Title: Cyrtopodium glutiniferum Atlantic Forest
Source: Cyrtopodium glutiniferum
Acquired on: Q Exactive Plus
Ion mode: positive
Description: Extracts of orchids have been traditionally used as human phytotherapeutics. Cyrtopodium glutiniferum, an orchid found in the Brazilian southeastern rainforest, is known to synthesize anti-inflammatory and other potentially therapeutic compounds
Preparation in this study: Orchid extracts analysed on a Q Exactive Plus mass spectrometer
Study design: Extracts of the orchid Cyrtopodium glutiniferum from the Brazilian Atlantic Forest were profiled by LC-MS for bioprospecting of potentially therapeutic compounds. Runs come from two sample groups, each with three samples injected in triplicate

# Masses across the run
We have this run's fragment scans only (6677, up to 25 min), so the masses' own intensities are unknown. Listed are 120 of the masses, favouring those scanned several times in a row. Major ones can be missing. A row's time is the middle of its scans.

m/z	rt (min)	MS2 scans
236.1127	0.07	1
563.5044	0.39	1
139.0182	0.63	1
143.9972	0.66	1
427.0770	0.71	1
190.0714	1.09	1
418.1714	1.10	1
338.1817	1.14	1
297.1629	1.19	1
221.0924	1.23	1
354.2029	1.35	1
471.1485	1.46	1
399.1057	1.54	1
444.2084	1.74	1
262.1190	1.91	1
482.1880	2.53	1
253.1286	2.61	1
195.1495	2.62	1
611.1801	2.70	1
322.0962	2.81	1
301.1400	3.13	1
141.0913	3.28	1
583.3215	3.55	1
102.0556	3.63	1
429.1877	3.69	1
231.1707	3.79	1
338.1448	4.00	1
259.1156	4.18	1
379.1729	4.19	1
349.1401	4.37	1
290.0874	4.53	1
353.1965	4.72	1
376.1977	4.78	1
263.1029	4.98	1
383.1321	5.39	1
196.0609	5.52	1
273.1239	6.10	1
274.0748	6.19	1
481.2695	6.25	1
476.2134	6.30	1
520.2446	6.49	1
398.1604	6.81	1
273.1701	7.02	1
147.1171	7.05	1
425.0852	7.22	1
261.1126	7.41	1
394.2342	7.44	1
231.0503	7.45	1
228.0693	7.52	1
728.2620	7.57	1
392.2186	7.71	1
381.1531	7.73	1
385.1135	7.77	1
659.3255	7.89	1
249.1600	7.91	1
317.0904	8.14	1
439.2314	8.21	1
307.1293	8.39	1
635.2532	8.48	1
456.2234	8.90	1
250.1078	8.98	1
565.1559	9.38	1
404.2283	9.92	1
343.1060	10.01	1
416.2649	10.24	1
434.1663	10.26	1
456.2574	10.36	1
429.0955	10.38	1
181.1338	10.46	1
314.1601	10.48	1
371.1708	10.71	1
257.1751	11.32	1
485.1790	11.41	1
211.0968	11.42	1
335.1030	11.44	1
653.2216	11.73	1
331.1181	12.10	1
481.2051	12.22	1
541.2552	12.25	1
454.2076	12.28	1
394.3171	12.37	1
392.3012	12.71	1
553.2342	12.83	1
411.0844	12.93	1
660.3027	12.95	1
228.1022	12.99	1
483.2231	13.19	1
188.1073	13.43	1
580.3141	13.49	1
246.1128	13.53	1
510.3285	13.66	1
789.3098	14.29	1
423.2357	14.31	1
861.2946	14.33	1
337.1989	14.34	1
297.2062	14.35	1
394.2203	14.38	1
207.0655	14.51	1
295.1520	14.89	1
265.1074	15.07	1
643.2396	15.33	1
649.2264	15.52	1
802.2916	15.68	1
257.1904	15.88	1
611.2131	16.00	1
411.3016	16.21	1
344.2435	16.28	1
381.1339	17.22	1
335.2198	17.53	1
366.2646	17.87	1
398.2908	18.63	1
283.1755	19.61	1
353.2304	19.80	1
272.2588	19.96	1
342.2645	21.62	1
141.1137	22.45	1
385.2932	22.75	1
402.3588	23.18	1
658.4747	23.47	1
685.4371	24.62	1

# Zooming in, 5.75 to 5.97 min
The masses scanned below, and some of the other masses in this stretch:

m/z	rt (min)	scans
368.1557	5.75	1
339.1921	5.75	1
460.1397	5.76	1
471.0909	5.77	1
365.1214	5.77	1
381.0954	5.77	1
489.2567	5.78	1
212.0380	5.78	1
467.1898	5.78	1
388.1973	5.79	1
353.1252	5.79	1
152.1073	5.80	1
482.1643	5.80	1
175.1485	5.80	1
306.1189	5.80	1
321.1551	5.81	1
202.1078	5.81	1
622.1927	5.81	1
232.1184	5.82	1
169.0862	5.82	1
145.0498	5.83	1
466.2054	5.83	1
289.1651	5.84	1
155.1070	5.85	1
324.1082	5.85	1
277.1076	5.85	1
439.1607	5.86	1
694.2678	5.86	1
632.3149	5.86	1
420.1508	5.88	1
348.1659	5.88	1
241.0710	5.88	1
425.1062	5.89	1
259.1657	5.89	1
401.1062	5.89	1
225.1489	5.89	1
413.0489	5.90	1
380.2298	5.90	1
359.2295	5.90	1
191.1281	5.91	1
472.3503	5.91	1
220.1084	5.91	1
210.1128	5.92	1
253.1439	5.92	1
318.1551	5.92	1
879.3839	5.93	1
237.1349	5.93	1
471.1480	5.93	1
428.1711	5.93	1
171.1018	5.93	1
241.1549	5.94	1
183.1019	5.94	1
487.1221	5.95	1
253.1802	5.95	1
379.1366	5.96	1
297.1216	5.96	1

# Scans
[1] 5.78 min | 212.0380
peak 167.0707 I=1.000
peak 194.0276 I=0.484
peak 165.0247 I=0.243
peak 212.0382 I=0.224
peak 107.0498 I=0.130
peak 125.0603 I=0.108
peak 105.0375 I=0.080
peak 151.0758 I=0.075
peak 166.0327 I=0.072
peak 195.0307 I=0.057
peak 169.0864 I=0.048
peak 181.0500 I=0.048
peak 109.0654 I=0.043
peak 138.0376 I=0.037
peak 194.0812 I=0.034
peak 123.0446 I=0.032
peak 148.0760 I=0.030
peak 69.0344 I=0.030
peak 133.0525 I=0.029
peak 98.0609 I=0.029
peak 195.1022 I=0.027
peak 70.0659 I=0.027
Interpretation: Ion formula probably C9H10NO3S+. This spectrum alone may not be enough to confirm it.

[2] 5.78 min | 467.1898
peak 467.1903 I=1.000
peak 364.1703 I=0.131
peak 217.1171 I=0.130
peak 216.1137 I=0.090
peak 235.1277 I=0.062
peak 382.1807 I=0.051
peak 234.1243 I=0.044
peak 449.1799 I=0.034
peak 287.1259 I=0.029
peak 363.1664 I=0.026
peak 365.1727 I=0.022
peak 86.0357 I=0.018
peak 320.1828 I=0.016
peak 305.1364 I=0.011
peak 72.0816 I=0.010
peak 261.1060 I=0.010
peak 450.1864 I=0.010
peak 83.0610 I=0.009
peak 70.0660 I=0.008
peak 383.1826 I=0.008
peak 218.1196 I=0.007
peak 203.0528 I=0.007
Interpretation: Precursor loses H2O to 449.1799. Small ions: 83.0610 C4H7N2+, 72.0816 C4H10N+, 70.0660 C4H8N+.

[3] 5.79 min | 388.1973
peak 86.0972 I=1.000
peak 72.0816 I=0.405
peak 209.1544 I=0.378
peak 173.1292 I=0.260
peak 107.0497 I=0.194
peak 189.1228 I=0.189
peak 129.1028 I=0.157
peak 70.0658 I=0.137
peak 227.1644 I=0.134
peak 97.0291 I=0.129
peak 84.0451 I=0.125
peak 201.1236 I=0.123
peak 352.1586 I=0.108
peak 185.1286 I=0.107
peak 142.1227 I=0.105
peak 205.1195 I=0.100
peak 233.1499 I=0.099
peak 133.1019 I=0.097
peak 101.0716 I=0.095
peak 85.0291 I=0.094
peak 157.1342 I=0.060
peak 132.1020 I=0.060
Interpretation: Ion formula probably C18H30NO8+.
Peak formulas, by exact mass: 85.0291 C4H5O2+; 97.0291 C5H5O2+; 107.0497 C7H7O+; 133.1019 C10H13+; 209.1544 C13H21O2+

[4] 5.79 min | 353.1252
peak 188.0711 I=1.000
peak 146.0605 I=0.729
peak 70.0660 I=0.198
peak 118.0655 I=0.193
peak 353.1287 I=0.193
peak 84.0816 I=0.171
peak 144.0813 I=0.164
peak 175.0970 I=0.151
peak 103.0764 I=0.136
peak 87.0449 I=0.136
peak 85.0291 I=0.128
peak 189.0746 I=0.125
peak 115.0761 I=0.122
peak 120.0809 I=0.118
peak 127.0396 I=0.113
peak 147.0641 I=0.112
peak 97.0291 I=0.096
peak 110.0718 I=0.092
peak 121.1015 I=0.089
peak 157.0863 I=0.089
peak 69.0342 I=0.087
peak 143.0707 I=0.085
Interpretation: Tentative formulas, best first: C18H17N4O4+, score 0.68. If right, neutral C18H16N4O4, [M+H]+. Under C18H17N4O4+: peaks explained: 188.0711 C11H10NO2+, 146.0605 C9H8NO+, 144.0813 C10H10N+, 143.0707 C7H11O3+, 127.0396 C6H7O3+, 120.0809 C8H10N+, 118.0655 C8H8N+, 115.0761 C6H11O2+, 110.0718 C5H8N3+, 97.0291 C5H5O2+, 87.0449 C4H7O2+, 85.0291 C4H5O2+, 84.0816 C5H10N+, 70.0660 C4H8N+, 69.0342 C4H5O+.

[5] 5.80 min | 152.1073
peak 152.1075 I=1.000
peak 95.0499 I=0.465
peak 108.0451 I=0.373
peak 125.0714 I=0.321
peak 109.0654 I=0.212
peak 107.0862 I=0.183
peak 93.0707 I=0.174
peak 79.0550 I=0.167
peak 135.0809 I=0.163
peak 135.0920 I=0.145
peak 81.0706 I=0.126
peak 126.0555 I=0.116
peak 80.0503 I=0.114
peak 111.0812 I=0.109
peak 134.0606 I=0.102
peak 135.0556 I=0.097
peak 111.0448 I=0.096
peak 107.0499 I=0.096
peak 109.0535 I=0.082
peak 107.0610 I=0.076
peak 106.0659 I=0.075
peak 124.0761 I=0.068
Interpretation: Ion formula probably C9H14NO+.
Peak formulas, by exact mass: 79.0550 C6H7+ (loss of C3H7NO); 80.0503 C5H6N+ (loss of C4H8O); 81.0706 C6H9+ (loss of C3H5NO); 93.0707 C7H9+ (loss of C2H5NO); 95.0499 C6H7O+ (loss of C3H7N); 106.0659 C7H8N+ (loss of C2H6O); 107.0499 C7H7O+ (loss of C2H7N); 107.0862 C8H11+ (loss of CH3NO); 108.0451 C6H6NO+ (loss of C3H8); 109.0535 C6H7NO+•; 109.0654 C7H9O+ (loss of C2H5N); 111.0812 C7H11O+ (loss of C2H3N); 124.0761 C7H10NO+ (loss of C2H4); 135.0809 C9H11O+ (loss of NH3); 152.1075 C9H14NO+ precursor

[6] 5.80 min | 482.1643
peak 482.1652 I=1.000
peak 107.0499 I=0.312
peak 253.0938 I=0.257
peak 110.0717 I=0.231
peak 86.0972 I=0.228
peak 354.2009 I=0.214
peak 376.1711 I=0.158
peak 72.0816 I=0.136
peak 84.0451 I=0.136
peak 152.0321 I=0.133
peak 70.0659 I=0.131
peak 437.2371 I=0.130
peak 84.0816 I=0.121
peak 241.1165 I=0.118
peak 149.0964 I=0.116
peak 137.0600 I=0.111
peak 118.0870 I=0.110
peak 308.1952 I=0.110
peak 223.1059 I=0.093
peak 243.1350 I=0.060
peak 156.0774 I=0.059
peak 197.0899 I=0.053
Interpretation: Small ions: 156.0774 C6H10N3O2+, 118.0870 C5H12NO2+, 110.0717 C5H8N3+, 107.0499 C7H7O+, 86.0972 C5H12N+, 84.0816 C5H10N+, 84.0451 C4H6NO+, 72.0816 C4H10N+, 70.0659 C4H8N+. Often a marker: 110.0717 (histidine immonium), 86.0972 (leucine or isoleucine immonium), 84.0816 (lysine or pipecolate immonium); isomers are possible.

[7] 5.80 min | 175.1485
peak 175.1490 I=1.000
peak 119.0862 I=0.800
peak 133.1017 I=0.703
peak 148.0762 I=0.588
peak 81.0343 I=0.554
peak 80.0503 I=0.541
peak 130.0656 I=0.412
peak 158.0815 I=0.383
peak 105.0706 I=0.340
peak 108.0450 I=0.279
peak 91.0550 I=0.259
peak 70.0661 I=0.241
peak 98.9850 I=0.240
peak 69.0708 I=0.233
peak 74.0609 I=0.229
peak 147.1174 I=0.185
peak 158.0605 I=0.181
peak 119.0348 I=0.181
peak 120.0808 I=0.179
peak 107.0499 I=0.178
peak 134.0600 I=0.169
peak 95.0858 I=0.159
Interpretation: Precursor loses C2H4 to 147.1174, C3H6 to 133.1017, C4H8 to 119.0862. Small ions: 147.1174 C11H15+, 133.1017 C10H13+, 119.0862 C9H11+, 105.0706 C8H9+, 95.0858 C7H11+, 91.0550 C7H7+, 69.0708 C5H9+. Often a marker: 91.0550 (benzyl or tropylium); isomers are possible.

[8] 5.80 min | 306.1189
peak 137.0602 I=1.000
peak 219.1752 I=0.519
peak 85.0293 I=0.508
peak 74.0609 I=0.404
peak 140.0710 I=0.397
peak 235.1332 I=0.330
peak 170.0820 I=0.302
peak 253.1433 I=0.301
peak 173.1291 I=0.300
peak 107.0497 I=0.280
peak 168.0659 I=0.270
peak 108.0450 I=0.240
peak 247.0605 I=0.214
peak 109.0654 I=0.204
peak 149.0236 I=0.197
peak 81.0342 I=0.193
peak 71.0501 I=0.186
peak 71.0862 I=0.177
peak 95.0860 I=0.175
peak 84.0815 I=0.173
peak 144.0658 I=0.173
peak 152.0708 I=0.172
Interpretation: Ion C12H20NO8+, likely [M+H]+ of C12H19NO8; structure open.
Peak formulas, by exact mass: 71.0501 C4H7O+; 71.0862 C5H11+; 74.0609 C3H8NO+; 81.0342 C5H5O+; 84.0815 C5H10N+; 85.0293 C4H5O2+; 95.0860 C7H11+; 107.0497 C7H7O+; 108.0450 C6H6NO+; 109.0654 C7H9O+; 137.0602 C8H9O2+; 140.0710 C7H10NO2+; 144.0658 C6H10NO3+; 149.0236 C8H5O3+; 152.0708 C8H10NO2+; 168.0659 C8H10NO3+; 170.0820 C8H12NO3+
Candidates for C12H19NO8 [M+H]+, with the chance of each: N#CC1(OC2OC(CO)C(O)C(O)C2O)CCC(O)C1O (0.10); not listed (0.90)

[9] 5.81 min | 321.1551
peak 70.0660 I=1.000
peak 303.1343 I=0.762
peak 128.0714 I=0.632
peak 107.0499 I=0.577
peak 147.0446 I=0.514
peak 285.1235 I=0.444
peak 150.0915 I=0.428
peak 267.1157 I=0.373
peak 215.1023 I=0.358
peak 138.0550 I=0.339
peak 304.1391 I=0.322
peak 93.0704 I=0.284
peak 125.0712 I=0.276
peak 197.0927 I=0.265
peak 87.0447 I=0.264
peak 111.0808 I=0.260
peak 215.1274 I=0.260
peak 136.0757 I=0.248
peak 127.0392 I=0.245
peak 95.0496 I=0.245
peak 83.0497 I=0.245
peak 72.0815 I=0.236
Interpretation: Small ions: 128.0714 C6H10NO2+, 127.0392 C6H7O3+, 125.0712 C6H9N2O+, 111.0808 C7H11O+, 107.0499 C7H7O+, 95.0496 C6H7O+, 93.0704 C7H9+, 87.0447 C4H7O2+, 83.0497 C5H7O+, 72.0815 C4H10N+, 70.0660 C4H8N+. Often a marker: 70.0660 (proline immonium); isomers are possible.

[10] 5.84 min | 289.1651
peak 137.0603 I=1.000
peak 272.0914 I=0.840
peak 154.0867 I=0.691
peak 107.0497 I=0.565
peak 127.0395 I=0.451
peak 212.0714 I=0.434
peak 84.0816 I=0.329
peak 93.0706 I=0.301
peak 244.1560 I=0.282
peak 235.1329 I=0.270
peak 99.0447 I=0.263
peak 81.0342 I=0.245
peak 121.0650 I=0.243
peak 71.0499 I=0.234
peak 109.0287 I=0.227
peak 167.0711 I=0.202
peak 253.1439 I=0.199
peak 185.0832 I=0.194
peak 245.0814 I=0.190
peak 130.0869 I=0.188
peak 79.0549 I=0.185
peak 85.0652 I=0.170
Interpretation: Precursor loses 2 H2O to 253.1439. Small ions: 154.0867 C8H12NO2+, 130.0869 C6H12NO2+, 127.0395 C6H7O3+, 99.0447 C5H7O2+, 93.0706 C7H9+, 85.0652 C5H9O+, 84.0816 C5H10N+, 81.0342 C5H5O+, 79.0549 C6H7+, 71.0499 C4H7O+. Often a marker: 84.0816 (lysine or pipecolate immonium); isomers are possible.

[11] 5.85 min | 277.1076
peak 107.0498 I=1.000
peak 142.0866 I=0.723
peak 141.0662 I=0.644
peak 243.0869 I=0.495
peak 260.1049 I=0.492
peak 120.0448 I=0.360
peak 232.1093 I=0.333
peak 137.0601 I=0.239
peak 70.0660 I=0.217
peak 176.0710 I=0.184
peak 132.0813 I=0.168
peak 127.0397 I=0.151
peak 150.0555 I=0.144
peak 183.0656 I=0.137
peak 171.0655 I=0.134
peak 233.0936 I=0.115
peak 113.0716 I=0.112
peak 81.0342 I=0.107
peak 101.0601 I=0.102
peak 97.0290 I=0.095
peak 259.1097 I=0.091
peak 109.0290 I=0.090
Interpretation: Small ions: 142.0866 C7H12NO2+, 141.0662 C6H9N2O2+, 132.0813 C9H10N+, 127.0397 C6H7O3+, 113.0716 C5H9N2O+, 109.0290 C6H5O2+, 107.0498 C7H7O+, 101.0601 C5H9O2+, 97.0290 C5H5O2+, 81.0342 C5H5O+, 70.0660 C4H8N+. Often a marker: 70.0660 (proline immonium); isomers are possible.

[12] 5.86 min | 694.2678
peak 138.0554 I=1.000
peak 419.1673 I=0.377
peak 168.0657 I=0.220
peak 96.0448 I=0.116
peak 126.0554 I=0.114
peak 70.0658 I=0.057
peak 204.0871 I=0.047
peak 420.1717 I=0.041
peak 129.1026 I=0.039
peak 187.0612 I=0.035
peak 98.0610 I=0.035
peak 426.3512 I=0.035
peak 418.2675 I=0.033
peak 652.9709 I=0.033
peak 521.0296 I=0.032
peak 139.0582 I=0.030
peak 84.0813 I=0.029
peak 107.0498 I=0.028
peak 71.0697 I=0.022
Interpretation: Small ions: 138.0554 C7H8NO2+, 126.0554 C6H8NO2+, 96.0448 C5H6NO+, 70.0658 C4H8N+.

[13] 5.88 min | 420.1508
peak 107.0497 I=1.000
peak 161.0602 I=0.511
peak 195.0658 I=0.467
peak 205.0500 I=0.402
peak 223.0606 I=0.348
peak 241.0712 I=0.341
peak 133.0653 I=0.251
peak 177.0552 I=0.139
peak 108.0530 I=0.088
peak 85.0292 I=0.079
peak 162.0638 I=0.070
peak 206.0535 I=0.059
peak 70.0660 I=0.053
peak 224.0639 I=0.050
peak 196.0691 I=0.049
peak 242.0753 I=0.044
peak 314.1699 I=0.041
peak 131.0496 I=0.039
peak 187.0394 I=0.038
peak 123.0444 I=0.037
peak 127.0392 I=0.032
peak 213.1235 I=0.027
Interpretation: Ion C17H26NO11+, likely [M+NH4]+ of C17H22O11; structure open.
Peak formulas, by exact mass: 85.0292 C4H5O2+; 107.0497 C7H7O+; 133.0653 C9H9O+; 161.0602 C10H9O2+; 177.0552 C10H9O3+; 195.0658 C10H11O4+; 205.0500 C11H9O4+; 223.0606 C11H11O5+; 241.0712 C11H13O6+

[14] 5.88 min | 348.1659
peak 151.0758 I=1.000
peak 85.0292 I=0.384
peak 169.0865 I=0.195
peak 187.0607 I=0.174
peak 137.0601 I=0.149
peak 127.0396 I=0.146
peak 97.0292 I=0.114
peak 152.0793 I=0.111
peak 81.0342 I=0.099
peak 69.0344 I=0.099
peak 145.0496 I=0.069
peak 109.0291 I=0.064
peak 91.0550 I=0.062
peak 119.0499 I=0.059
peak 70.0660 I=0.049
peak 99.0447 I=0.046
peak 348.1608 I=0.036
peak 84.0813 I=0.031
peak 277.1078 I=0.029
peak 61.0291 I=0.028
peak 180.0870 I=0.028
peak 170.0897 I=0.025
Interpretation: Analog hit: 2-Hydroxy-4-(2-hydroxyethyl)phenyl-beta-D-glucopyranoside | OCCc1ccc(OC2OC(CO)C(O)C(O)C2O)c(O)c1 | [M+NH4]+ | delta +14.0157 | +CH2. Ion C15H26NO8+, neutral C15H22O8. Probably one more CH2 (methylated form or homolog); the site is not known. The formula is firmer than the structure.
Peak formulas, by exact mass: 61.0291 C2H5O2+; 69.0344 C4H5O+; 81.0342 C5H5O+; 85.0292 C4H5O2+; 91.0550 C7H7+; 97.0292 C5H5O2+; 99.0447 C5H7O2+; 119.0499 C8H7O+; 127.0396 C6H7O3+; 137.0601 C8H9O2+; 145.0496 C6H9O4+; 151.0758 C9H11O2+; 169.0865 C9H13O3+; 180.0870 C6H14NO5+; 277.1078 C15H17O5+

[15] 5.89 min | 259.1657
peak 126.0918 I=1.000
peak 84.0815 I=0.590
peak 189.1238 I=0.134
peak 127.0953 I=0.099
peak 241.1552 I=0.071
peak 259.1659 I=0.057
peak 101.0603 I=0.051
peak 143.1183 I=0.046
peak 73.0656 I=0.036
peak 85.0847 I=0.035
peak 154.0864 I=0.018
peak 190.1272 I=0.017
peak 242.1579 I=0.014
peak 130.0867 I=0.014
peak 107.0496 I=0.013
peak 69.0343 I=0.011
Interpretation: Ion C12H23N2O4+, likely [M+H]+ of C12H22N2O4; structure open.
Peak formulas, by exact mass: 84.0815 C5H10N+; 101.0603 C5H9O2+; 126.0918 C7H12NO+; 143.1183 C7H15N2O+; 189.1238 C8H17N2O3+ (loss of C4H6O); 241.1552 C12H21N2O3+ (loss of H2O); 259.1659 C12H23N2O4+ precursor
Candidates for C12H22N2O4 [M+H]+, with the chance of each: CCCC(=O)NC(CCCCNC(C)=O)C(=O)O (in silico) (0.20); CCCC(=O)NCCCCC(NC(C)=O)C(=O)O (in silico) (0.04); not listed (0.76)

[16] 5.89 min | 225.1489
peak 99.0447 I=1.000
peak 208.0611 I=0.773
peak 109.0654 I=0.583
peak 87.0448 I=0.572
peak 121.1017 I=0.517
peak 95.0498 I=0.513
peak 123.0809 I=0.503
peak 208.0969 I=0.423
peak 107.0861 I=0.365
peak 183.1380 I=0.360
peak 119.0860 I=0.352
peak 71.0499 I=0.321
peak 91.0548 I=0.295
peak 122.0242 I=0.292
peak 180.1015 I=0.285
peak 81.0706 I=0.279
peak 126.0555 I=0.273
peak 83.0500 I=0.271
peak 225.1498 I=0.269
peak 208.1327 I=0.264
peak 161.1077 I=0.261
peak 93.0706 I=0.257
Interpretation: Ion C13H21O3+, likely [M+H]+ of C13H20O3; structure open.
Peak formulas, by exact mass: 71.0499 C4H7O+; 81.0706 C6H9+; 83.0500 C5H7O+; 87.0448 C4H7O2+; 91.0548 C7H7+; 93.0706 C7H9+; 95.0498 C6H7O+; 99.0447 C5H7O2+; 107.0861 C8H11+; 109.0654 C7H9O+; 119.0860 C9H11+; 121.1017 C9H13+; 123.0809 C8H11O+; 183.1380 C11H19O2+ (loss of C2H2O); 225.1498 C13H21O3+ precursor

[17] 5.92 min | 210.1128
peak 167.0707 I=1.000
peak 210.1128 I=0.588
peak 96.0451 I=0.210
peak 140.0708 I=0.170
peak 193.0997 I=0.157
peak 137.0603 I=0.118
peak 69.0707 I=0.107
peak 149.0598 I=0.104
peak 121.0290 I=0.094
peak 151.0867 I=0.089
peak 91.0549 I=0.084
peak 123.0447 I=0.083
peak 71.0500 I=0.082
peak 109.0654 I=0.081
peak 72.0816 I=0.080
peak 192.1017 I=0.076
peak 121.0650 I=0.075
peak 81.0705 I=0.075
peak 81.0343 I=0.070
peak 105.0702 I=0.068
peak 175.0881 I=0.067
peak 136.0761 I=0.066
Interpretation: Ion C11H16NO3+, likely [M+H]+ of C11H15NO3; structure open.
Peak formulas, by exact mass: 69.0707 C5H9+; 71.0500 C4H7O+; 72.0816 C4H10N+; 81.0343 C5H5O+; 81.0705 C6H9+; 91.0549 C7H7+; 96.0451 C5H6NO+; 105.0702 C8H9+; 109.0654 C7H9O+; 121.0290 C7H5O2+ (loss of C4H11NO); 121.0650 C8H9O+ (loss of C3H7NO2); 123.0447 C7H7O2+ (loss of C4H9NO); 136.0761 C8H10NO+ (loss of C3H6O2); 137.0603 C8H9O2+ (loss of C3H7NO); 140.0708 C7H10NO2+ (loss of C4H6O); 149.0598 C9H9O2+ (loss of C2H7NO); 167.0707 C9H11O3+ (loss of C2H5N); 210.1128 C11H16NO3+ precursor

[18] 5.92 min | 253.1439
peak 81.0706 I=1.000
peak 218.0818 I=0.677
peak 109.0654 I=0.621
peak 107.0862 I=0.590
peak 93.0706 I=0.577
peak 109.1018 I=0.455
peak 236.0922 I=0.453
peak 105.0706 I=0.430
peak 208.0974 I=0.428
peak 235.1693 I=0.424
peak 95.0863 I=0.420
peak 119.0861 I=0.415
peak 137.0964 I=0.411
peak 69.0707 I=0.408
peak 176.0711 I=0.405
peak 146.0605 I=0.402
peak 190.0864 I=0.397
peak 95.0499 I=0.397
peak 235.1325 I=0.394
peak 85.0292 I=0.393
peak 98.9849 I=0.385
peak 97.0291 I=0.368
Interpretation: The ion is C14H21O4+.
Peak formulas, by exact mass: 69.0707 C5H9+; 81.0706 C6H9+; 85.0292 C4H5O2+; 93.0706 C7H9+; 95.0499 C6H7O+; 95.0863 C7H11+; 97.0291 C5H5O2+; 105.0706 C8H9+; 107.0862 C8H11+; 109.0654 C7H9O+; 109.1018 C8H13+; 119.0861 C9H11+; 137.0964 C9H13O+

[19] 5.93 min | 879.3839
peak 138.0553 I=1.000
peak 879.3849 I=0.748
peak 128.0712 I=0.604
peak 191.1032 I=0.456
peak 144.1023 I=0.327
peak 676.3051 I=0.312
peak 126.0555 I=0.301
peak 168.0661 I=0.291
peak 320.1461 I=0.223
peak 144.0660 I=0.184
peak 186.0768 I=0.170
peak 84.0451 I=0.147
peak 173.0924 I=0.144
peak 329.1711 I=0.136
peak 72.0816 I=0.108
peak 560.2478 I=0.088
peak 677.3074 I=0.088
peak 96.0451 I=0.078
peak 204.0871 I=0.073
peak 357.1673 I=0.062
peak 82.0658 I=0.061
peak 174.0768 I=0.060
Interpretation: Ion C36H59N6O19+, likely [M+H]+ of C36H58N6O19; structure open. Class: Carboxylic acids and derivatives.
Peak formulas, by exact mass: 72.0816 C4H10N+; 82.0658 C5H8N+; 84.0451 C4H6NO+; 96.0451 C5H6NO+; 126.0555 C6H8NO2+; 128.0712 C6H10NO2+; 138.0553 C7H8NO2+; 144.0660 C6H10NO3+; 144.1023 C7H14NO2+; 168.0661 C8H10NO3+; 173.0924 C7H13N2O3+; 174.0768 C7H12NO4+; 186.0768 C8H12NO4+; 191.1032 C7H15N2O4+; 204.0871 C8H14NO5+; 329.1711 C13H23N5O5+•; 357.1673 C16H25N2O7+; 560.2478 C24H38N3O12+; 879.3849 C36H59N6O19+ precursor
Candidates for C36H58N6O19 [M+H]+, with the chance of each: CC(=O)NC1C(OC2C3COC(O3)C(NC(C)=O)C2OC(C)C(=O)NC(C(=O)NC(CCC(=O)NC(CCCC(N)C(=O)O)C(=O)O)C(=O)O)C(C)C)OC(CO)C(O)C1O (in silico) (0.17); not listed (0.83)

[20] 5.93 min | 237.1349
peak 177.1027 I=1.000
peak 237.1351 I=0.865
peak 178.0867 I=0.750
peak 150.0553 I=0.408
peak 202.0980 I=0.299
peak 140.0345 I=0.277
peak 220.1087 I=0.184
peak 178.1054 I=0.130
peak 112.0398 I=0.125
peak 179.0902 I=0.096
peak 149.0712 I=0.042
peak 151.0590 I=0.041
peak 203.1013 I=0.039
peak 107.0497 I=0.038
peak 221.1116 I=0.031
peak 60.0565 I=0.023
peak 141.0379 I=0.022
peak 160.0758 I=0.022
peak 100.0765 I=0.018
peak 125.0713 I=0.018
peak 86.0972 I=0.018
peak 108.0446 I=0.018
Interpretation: The ion is C11H17N4O2+.
Peak formulas, by exact mass: 112.0398 C5H6NO2+; 140.0345 C4H4N4O2+•; 149.0712 C8H9N2O+ (loss of C3H8N2O); 150.0553 C8H8NO2+ (loss of C3H9N3); 177.1027 C10H13N2O+ (loss of CH4N2O); 178.0867 C10H12NO2+ (loss of CH5N3); 202.0980 C11H12N3O+ (loss of H2O + NH3); 220.1087 C11H14N3O2+ (loss of NH3); 237.1351 C11H17N4O2+ precursor

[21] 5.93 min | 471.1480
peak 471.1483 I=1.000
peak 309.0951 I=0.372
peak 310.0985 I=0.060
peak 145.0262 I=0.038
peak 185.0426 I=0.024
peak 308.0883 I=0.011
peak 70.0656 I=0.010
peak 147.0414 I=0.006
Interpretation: Ion C19H28NaO12+, likely [M+Na]+ of C19H28O12; structure open.

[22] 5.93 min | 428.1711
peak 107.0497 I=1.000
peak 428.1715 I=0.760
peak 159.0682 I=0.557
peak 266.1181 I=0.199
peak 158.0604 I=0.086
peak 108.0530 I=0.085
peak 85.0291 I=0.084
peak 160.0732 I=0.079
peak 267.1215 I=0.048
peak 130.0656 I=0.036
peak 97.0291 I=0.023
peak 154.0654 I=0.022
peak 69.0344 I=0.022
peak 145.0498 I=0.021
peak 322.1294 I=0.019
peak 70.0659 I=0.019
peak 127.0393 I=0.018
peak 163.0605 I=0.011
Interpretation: Ion C23H26NO7+, likely [M+H]+ of C23H25NO7; structure open.
Peak formulas, by exact mass: 85.0291 C4H5O2+; 107.0497 C7H7O+; 158.0604 C10H8NO+; 159.0682 C10H9NO+•; 266.1181 C17H16NO2+; 428.1715 C23H26NO7+ precursor

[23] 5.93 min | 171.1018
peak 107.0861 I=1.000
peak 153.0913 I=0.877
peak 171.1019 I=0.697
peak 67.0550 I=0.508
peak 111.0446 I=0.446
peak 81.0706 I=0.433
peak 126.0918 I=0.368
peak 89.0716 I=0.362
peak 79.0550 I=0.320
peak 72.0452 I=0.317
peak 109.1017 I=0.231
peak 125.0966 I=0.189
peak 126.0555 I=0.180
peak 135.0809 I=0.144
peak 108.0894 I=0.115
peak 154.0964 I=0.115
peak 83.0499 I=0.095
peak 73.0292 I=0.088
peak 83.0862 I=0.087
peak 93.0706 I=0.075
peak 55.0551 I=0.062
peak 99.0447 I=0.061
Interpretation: Ion C9H15O3+, likely [M+H]+ of C9H14O3; structure open.
Peak formulas, by exact mass: 55.0551 C4H7+; 67.0550 C5H7+; 73.0292 C3H5O2+ (loss of C6H10O); 79.0550 C6H7+ (loss of C3H8O3); 81.0706 C6H9+ (loss of C3H6O3); 83.0499 C5H7O+ (loss of C4H8O2); 83.0862 C6H11+ (loss of C3H4O3); 93.0706 C7H9+ (loss of C2H6O3); 99.0447 C5H7O2+ (loss of C4H8O); 107.0861 C8H11+ (loss of CH2O2 + H2O); 109.1017 C8H13+ (loss of CH2O3); 111.0446 C6H7O2+ (loss of C3H8O); 125.0966 C8H13O+ (loss of CH2O2); 135.0809 C9H11O+ (loss of 2 H2O); 153.0913 C9H13O2+ (loss of H2O); 171.1019 C9H15O3+ precursor

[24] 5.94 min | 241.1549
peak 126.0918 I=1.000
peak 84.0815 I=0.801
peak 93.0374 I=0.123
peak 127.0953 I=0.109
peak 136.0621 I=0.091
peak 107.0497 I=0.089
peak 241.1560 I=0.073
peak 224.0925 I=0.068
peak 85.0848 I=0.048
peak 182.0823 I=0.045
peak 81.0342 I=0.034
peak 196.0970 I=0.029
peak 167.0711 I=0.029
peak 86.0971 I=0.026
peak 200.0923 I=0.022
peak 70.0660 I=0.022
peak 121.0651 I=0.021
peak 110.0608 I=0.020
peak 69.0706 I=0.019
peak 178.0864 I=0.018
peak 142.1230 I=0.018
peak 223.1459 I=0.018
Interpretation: Comes out with scan 15, and together they fit one molecule, C12H22N2O4, as [M+H]+ there and [M+H-H2O]+ here. So this ion is probably C12H21N2O3+.
Peak formulas, by exact mass: 84.0815 C5H10N+; 107.0497 C7H7O+; 126.0918 C7H12NO+; 182.0823 C9H12NO3+ (loss of C3H9N); 241.1560 C12H21N2O3+ precursor

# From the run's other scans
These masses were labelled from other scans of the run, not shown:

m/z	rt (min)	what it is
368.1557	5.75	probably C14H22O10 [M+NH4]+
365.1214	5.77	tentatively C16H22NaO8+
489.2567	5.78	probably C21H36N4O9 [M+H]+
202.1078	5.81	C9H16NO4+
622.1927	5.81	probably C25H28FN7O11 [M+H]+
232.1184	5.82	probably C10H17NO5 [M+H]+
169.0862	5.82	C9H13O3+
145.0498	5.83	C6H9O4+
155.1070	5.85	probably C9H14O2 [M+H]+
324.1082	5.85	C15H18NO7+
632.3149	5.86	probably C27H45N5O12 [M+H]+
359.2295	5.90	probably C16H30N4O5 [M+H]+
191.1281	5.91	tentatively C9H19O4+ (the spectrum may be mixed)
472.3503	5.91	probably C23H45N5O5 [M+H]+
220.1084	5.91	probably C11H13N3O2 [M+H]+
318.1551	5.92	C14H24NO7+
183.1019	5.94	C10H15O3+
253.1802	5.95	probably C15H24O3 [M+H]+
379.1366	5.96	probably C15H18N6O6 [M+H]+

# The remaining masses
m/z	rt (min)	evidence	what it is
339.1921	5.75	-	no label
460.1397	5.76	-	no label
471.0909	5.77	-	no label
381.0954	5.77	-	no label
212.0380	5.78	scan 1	tentatively C9H10NO3S+
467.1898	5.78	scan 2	no label
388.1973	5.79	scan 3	tentatively C18H30NO8+
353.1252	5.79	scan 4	no label
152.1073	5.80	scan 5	tentatively C9H14NO+
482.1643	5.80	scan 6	no label
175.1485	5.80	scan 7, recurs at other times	no label (perhaps background, or a peak's tail)
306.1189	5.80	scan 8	probably C12H19NO8 [M+H]+
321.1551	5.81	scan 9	no label
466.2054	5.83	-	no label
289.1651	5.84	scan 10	no label
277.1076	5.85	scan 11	no label
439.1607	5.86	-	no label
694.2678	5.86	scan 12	no label
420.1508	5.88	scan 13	probably C17H22O11 [M+NH4]+
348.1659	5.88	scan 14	probably C15H22O8 [M+NH4]+
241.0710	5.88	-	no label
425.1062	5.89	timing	probably [M+Na]+ of the molecule that gives 420.1508 (C17H22O11)
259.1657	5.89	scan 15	probably C12H22N2O4 [M+H]+
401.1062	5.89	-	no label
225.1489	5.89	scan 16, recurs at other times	probably C13H20O3 [M+H]+ (perhaps background, or a peak's tail)
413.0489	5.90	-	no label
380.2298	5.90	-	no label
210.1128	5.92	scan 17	probably C11H15NO3 [M+H]+
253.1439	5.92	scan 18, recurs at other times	C14H21O4+ (perhaps background, or a peak's tail)
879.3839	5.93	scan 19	probably C36H58N6O19 [M+H]+
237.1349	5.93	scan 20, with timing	probably [M+NH4]+ of the molecule that gives 220.1084 (C11H13N3O2)
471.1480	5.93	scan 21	probably C19H28O12 [M+Na]+
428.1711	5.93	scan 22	probably C23H25NO7 [M+H]+
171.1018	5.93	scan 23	probably C9H14O3 [M+H]+
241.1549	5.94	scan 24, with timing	probably [M+H-H2O]+ of the molecule that gives 259.1657 (C12H22N2O4)
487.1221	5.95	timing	probably [M+K]+ of the molecule that gives 471.1480 (C19H28O12)
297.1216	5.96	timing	probably [M+K]+ of the molecule that gives 259.1657 (C12H22N2O4)

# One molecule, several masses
- At 5.88 min, 2 masses probably come from one molecule, C17H22O11: 420.1508 [M+NH4]+ and 425.1062 [M+Na]+.
- At 5.89 min, 3 masses probably come from one molecule, C12H22N2O4: 259.1657 [M+H]+, 297.1216 [M+K]+ and 241.1549 [M+H-H2O]+.
- At 5.91 min, 2 masses probably come from one molecule, C11H13N3O2: 220.1084 [M+H]+ and 237.1349 [M+NH4]+.
- At 5.93 min, 2 masses probably come from one molecule, C19H28O12: 471.1480 [M+Na]+ and 487.1221 [M+K]+.